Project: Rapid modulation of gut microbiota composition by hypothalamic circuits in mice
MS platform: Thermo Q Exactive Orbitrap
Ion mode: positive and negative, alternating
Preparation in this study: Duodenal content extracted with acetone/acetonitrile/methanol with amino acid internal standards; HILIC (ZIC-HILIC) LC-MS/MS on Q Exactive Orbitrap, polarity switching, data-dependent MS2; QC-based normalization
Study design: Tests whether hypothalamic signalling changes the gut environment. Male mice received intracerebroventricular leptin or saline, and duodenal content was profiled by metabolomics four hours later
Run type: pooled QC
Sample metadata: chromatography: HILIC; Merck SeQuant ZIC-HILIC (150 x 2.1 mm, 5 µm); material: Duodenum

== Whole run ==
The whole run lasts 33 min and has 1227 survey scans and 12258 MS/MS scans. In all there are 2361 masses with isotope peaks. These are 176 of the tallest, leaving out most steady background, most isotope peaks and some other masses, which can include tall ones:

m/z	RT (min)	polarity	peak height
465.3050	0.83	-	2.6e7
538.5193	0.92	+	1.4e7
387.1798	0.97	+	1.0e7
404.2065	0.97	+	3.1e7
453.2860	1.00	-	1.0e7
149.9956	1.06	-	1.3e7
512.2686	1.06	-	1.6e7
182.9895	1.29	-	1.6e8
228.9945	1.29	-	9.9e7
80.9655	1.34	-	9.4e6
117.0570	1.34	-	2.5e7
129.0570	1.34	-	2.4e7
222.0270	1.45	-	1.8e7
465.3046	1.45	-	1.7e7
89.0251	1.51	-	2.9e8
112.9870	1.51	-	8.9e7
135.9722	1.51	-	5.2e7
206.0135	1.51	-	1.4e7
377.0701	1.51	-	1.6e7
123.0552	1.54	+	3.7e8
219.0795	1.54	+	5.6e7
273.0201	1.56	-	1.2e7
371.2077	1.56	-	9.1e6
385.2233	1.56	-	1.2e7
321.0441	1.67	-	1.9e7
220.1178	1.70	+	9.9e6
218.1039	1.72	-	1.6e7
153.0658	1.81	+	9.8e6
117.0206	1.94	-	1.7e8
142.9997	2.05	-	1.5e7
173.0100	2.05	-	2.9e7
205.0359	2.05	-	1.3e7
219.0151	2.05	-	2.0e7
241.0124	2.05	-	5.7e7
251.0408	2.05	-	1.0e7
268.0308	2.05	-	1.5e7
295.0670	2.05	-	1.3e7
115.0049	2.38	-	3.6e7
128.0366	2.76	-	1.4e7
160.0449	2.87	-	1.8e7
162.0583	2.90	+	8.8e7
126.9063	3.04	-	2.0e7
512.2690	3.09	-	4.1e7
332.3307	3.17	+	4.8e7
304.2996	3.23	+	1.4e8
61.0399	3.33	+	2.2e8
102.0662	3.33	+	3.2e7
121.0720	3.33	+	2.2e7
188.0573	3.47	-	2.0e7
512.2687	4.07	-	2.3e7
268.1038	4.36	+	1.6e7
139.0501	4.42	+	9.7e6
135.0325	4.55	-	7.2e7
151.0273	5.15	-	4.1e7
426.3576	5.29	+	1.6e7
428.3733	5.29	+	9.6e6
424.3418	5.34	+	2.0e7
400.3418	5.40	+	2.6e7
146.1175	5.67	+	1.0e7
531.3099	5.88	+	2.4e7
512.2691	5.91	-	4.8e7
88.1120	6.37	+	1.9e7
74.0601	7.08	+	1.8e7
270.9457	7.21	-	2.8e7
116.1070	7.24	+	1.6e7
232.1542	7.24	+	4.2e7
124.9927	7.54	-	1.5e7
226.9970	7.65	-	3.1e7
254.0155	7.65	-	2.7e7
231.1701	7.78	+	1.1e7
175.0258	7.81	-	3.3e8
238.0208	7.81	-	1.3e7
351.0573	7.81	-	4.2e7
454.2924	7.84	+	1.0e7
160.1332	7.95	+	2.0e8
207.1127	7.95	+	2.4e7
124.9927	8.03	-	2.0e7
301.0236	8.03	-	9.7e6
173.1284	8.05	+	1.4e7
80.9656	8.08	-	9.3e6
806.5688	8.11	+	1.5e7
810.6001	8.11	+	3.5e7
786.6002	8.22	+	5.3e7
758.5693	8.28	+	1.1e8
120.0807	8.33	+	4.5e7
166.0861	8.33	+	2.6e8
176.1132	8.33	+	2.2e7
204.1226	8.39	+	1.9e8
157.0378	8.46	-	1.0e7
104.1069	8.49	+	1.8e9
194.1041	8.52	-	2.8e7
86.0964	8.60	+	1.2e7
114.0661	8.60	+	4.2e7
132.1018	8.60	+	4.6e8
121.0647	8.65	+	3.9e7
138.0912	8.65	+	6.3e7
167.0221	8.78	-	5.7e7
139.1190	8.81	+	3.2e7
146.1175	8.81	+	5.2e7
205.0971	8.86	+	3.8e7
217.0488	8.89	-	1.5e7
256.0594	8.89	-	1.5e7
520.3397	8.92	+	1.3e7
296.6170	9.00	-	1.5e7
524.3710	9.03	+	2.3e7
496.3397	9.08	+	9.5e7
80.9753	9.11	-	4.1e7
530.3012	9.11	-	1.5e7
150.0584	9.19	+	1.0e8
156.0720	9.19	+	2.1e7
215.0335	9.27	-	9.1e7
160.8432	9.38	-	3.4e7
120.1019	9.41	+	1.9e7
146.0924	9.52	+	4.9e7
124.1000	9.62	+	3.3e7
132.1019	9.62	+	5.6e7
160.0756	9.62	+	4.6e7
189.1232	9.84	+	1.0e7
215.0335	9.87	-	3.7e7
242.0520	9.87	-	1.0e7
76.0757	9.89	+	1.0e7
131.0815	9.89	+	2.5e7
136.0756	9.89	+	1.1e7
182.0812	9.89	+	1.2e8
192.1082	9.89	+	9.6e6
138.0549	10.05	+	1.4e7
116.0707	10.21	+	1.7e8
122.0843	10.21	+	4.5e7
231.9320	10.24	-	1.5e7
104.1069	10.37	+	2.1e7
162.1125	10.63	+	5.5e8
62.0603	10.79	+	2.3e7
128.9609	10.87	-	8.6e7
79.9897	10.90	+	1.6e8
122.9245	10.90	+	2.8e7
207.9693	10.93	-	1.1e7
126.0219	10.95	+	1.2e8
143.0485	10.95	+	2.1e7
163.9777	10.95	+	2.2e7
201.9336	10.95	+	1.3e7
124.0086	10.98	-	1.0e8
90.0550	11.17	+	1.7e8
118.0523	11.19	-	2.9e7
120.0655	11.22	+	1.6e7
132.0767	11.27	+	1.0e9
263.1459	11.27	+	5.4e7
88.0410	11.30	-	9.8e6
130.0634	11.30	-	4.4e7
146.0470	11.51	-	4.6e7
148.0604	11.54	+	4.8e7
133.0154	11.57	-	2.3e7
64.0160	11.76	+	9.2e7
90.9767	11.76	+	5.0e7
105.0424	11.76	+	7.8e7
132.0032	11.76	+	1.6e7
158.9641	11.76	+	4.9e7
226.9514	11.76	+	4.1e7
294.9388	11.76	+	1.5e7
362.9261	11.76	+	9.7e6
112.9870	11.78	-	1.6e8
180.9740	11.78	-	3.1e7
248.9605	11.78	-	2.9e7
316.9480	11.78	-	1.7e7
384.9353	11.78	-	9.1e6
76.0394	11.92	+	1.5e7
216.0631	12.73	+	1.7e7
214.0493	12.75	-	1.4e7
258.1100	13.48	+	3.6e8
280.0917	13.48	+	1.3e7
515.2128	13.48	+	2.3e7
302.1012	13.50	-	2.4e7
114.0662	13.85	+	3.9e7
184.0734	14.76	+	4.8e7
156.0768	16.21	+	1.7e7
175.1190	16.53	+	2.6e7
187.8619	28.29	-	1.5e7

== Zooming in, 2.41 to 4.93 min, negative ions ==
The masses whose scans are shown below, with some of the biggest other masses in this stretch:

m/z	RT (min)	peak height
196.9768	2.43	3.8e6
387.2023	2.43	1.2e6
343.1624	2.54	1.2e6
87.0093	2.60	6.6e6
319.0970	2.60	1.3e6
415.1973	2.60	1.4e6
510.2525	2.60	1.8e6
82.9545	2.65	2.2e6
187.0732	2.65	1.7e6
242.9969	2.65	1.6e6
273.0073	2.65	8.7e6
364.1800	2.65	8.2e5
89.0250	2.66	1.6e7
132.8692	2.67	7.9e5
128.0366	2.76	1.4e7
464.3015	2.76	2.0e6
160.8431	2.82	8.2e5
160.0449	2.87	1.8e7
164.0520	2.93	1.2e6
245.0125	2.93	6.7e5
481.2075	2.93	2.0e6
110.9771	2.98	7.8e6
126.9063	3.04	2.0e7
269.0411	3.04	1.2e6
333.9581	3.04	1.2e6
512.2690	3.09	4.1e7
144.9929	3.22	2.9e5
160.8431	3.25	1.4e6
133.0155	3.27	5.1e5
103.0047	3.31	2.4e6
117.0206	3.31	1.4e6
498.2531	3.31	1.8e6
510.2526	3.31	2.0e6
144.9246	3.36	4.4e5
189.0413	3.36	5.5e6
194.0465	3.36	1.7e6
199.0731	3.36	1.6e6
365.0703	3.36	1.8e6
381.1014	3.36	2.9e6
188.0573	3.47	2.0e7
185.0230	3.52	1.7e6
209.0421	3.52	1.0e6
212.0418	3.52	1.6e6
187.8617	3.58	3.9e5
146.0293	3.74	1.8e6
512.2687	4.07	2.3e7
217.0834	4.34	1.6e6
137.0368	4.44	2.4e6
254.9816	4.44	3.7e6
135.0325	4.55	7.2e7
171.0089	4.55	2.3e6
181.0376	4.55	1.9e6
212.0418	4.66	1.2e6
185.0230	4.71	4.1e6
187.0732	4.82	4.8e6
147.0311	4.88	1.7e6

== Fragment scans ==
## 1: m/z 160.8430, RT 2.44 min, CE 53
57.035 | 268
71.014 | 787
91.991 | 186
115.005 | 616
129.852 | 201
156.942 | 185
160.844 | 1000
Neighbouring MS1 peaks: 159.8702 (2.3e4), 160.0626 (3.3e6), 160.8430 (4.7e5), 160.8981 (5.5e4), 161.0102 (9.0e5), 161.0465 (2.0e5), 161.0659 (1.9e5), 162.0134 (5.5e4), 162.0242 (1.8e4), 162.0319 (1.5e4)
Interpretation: No confident formula. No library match. The spectrum may be mixed.

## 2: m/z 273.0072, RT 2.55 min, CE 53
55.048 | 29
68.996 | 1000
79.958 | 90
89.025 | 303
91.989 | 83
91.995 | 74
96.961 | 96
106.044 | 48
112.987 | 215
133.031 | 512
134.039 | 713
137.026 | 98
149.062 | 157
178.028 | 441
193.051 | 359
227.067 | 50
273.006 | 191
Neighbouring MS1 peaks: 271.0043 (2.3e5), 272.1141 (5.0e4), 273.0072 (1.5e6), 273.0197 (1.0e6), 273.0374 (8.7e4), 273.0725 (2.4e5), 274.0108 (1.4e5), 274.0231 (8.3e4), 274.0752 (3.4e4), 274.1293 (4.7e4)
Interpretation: C10H9O7S-; most likely C10H10O7S as [M-H]-. No structure assigned.

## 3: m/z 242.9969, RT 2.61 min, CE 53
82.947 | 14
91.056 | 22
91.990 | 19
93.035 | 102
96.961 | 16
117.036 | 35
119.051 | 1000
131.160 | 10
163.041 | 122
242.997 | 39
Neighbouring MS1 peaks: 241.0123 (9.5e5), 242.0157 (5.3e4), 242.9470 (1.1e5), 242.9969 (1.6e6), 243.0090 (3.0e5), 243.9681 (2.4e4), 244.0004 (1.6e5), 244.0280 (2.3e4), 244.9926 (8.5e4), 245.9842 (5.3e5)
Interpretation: C9H7O6S-; most likely C9H8O6S as [M-H]-. No structure assigned.

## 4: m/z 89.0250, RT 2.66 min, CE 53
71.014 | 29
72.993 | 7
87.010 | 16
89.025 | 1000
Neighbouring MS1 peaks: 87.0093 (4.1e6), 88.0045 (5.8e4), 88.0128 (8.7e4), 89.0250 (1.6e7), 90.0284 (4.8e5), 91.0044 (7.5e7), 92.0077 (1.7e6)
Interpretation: C3H5O3-; most likely C3H6O3 as [M-H]-. No structure assigned. (p = 0.84).
Possible structures for C3H6O3 [M-H]- (probability):
- 24% Lactic acid, CC(O)C(=O)O
- 8% 1,1-dihydroxypropan-2-one, CC(=O)C(O)O
- 6% Dihydroxyacetone, O=C(CO)CO
- 5% prop-2-ene-1,1,2-triol, C=C(O)C(O)O
- 4% 3,3-dihydroxypropanal, O=CCC(O)O
- 53% none of these
Peaks:
- 89.025 C3H5O3- precursor
- 72.993 C2HO3- (loss of CH4)
- 71.014 C3H3O2- (loss of H2O)

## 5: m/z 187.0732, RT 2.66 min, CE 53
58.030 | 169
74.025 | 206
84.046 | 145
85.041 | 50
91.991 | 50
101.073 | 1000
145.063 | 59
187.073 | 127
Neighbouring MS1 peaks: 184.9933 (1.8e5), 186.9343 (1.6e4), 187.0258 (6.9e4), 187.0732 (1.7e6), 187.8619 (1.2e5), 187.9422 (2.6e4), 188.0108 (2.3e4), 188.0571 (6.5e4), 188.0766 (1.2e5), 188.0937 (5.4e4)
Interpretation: Precursor loses C3H2O3 to 101.073, C5H7NO3 to 58.030. By mass alone: 74.025 C2H4NO2-, 58.030 C2H4NO-. No confident formula. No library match.

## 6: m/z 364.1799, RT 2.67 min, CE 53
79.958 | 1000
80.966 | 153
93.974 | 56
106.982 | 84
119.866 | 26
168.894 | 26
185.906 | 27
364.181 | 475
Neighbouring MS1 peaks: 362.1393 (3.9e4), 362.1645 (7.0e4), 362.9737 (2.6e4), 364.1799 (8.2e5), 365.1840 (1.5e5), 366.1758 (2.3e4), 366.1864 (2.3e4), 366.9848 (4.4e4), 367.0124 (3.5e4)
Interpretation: Ion formula probably C16H30NO6S-. (p = 0.60).
Possible structures for C16H31NO6S [M-H]- (probability):
- 10% O=C(O)CCCCCCCCCCCCC(=O)NCCS(=O)(=O)O (in silico)
- 90% none of these
Peaks:
- 364.181 C16H30NO6S- precursor
- 80.966 HO3S-

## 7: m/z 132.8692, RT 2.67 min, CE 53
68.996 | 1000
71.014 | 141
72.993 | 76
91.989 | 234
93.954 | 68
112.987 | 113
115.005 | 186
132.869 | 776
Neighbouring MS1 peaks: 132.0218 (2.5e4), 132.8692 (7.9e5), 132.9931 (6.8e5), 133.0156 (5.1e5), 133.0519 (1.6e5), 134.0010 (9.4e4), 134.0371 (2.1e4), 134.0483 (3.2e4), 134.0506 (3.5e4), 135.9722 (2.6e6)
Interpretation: No confident formula. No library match. The spectrum may be mixed.

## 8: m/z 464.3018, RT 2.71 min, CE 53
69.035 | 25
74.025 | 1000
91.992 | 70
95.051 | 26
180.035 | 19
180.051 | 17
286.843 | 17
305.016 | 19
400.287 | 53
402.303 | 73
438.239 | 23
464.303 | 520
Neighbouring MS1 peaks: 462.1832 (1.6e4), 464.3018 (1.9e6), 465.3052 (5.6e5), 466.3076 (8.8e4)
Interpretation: [M-H]-, C26H43NO6, CC(CCC(=O)NCC(=O)O)C1CCC2C3C(O)CC4CC(O)CCC4(C)C3CC(O)C12C, glycocholic acid [level 2]. Belongs to Steroids and steroid derivatives.
Peaks:
- 464.303 C26H42NO6- precursor
- 402.303 C25H40NO3- (loss of CH2O3)
- 74.025 C2H4NO2- glycinate
- 69.035 C4H5O-

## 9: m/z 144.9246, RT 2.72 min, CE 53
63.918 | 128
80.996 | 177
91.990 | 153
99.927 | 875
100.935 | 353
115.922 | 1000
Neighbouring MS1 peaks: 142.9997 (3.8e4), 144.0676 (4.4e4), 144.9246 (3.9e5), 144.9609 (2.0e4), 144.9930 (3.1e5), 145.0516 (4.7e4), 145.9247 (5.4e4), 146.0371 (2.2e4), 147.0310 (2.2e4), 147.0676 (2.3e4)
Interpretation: Reads as inorganic or metal-containing ion. (p = 0.80)

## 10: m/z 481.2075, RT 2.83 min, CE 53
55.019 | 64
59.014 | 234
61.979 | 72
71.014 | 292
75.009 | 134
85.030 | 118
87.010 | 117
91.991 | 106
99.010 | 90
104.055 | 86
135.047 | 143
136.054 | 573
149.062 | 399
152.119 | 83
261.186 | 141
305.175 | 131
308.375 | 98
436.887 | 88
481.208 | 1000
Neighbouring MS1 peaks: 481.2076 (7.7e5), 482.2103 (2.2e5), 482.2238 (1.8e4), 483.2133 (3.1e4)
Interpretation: C24H33O10-; most likely C24H34O10 as [M-H]-. No structure assigned.

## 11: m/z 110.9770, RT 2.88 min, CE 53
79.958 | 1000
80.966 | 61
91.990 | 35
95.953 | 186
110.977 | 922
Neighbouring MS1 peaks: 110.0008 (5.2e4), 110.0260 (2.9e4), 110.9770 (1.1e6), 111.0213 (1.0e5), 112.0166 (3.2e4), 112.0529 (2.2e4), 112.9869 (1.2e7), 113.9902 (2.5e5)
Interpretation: Reads as inorganic or metal-containing ion. (p = 0.80)

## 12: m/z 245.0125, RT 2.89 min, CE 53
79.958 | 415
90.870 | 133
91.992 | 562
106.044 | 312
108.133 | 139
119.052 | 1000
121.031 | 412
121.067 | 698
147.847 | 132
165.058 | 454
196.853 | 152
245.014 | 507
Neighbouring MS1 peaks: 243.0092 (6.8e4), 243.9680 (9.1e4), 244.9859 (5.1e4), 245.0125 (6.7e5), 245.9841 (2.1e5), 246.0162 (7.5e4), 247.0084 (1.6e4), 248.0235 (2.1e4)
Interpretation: Composition C9H9O6S-; not identified further. Much of the strong signal is not assigned to this ion.

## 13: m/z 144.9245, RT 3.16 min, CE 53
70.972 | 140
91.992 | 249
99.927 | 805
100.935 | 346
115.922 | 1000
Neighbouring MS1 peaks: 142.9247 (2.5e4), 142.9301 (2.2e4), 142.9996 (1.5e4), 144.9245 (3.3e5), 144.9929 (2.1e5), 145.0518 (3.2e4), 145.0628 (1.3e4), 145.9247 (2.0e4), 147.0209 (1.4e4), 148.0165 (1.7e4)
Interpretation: Reads as inorganic or metal-containing ion. (p = 0.80)

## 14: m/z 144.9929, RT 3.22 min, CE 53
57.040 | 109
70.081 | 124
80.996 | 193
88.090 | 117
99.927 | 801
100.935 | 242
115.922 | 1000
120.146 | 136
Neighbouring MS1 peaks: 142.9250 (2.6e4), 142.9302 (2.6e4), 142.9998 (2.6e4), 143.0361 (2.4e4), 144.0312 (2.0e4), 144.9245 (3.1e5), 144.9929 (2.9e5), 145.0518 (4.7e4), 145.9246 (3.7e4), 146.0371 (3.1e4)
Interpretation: Reads as inorganic or metal-containing ion. (p = 0.80) The spectrum may be mixed.

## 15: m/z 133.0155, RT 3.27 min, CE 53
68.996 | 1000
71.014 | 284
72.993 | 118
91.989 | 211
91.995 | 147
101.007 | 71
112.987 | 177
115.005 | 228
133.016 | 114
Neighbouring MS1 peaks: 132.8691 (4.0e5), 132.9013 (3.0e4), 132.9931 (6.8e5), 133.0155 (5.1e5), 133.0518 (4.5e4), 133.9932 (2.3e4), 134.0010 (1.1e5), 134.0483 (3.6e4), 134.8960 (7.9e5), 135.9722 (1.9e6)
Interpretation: Ion formula probably C5HN4O-. This scan alone may not settle the call. Much of the strong signal is not assigned to this ion. The spectrum may be mixed.

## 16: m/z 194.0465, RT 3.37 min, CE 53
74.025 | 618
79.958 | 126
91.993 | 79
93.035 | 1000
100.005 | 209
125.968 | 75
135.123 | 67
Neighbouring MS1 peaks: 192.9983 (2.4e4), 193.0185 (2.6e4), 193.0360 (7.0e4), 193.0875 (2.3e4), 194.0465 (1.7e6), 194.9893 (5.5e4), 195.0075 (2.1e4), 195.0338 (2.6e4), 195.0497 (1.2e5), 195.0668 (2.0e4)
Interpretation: Composition C9H8NO4-; not identified further. (p = 0.98). Class: Carboxylic acids and derivatives.
Peaks:
- 93.035 C6H5O- (loss of C3H3NO3)
- 74.025 C2H4NO2- (loss of C7H4O2)

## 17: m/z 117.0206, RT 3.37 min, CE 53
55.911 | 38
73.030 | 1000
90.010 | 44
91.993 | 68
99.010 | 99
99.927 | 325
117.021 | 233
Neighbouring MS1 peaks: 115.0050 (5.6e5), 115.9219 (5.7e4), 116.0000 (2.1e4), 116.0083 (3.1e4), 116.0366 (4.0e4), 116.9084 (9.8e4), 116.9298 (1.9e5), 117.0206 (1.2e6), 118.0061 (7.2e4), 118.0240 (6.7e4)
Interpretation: Precursor loses CO2 to 73.030. By mass alone: 73.030 C3H5O2-. No confident formula. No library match.

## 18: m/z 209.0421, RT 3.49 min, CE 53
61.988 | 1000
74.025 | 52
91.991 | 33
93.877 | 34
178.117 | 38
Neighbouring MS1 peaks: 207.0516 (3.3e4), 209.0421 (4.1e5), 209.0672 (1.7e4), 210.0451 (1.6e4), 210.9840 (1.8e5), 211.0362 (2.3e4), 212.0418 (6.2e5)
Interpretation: By mass alone: 74.025 C2H4NO2-. Tentative formulas, best first: C5H9N2O7- 0.16. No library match.

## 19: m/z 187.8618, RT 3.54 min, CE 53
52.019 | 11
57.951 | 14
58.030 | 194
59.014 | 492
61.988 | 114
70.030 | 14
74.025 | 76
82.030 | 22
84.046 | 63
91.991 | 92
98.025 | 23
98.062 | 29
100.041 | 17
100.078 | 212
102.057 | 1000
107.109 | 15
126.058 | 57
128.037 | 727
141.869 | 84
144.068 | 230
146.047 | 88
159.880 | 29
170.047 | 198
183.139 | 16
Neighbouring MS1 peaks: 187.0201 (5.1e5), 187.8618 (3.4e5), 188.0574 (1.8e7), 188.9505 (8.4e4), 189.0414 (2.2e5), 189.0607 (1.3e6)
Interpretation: No confident formula. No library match. The spectrum may be mixed.

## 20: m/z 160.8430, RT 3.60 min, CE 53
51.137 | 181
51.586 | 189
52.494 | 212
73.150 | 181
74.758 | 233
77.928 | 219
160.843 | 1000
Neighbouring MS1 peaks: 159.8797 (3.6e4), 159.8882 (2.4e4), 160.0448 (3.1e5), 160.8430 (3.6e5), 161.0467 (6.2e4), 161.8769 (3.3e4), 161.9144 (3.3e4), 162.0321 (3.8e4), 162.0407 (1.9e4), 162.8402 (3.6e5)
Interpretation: Reads as inorganic or metal-containing ion. This scan alone may not settle the call. (p = 0.77)

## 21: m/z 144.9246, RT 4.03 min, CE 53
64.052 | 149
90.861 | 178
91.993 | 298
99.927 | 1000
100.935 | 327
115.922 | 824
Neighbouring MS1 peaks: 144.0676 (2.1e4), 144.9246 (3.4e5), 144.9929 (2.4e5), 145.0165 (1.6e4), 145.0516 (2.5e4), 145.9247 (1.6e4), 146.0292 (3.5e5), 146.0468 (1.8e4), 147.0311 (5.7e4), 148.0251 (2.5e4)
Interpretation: Reads as inorganic or metal-containing ion. (p = 0.80)

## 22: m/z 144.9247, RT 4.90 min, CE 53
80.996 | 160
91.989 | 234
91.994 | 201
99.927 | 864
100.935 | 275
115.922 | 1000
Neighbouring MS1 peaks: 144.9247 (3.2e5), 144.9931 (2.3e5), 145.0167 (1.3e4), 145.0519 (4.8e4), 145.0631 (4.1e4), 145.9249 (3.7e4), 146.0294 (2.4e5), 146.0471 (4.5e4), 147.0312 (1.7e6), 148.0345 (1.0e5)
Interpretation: Reads as inorganic or metal-containing ion. This scan alone may not settle the call. (p = 0.78) The spectrum may be mixed.

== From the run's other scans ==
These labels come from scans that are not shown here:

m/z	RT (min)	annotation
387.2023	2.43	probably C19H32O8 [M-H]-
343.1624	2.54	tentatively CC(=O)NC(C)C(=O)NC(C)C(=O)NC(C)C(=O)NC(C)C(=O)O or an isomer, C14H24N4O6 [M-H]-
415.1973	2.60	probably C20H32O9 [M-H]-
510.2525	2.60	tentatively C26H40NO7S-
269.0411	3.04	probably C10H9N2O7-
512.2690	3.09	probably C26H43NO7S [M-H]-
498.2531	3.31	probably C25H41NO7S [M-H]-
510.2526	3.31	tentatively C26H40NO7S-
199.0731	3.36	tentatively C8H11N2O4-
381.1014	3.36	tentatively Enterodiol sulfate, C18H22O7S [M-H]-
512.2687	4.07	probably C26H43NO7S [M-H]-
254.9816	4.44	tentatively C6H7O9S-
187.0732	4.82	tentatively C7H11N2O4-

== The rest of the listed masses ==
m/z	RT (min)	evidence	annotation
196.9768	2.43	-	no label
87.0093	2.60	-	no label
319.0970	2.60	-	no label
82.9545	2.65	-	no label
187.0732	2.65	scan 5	no label
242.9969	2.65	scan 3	probably C9H8O6S [M-H]-
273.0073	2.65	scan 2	probably C10H10O7S [M-H]-
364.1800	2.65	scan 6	tentatively C16H30NO6S-
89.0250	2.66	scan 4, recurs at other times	probably C3H6O3 [M-H]- (perhaps background, or a peak's tail)
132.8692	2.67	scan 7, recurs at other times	no label (perhaps background, or a peak's tail)
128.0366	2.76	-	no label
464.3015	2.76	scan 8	putatively glycocholic acid, C26H43NO6 [M-H]-
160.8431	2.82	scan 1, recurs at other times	no label (perhaps background, or a peak's tail)
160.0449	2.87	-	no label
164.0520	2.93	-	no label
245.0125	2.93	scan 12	probably C9H9O6S- (the spectrum may be mixed)
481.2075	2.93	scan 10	probably C24H34O10 [M-H]-
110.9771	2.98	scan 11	probably an inorganic or metal-containing ion
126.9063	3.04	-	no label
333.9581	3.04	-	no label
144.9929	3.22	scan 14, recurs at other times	probably an inorganic or metal-containing ion (perhaps background, or a peak's tail)
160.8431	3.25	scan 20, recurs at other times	probably an inorganic or metal-containing ion (perhaps background, or a peak's tail)
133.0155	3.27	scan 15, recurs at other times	tentatively C5HN4O- (the spectrum may be mixed) (perhaps background, or a peak's tail)
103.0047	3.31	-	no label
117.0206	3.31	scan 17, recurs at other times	no label (perhaps background, or a peak's tail)
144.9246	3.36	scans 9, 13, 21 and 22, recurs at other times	probably an inorganic or metal-containing ion (perhaps background, or a peak's tail)
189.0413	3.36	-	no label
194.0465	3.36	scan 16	C9H8NO4-
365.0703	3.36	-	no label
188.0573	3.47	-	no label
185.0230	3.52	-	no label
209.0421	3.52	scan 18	no label
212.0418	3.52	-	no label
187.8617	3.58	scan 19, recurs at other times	no label (perhaps background, or a peak's tail)
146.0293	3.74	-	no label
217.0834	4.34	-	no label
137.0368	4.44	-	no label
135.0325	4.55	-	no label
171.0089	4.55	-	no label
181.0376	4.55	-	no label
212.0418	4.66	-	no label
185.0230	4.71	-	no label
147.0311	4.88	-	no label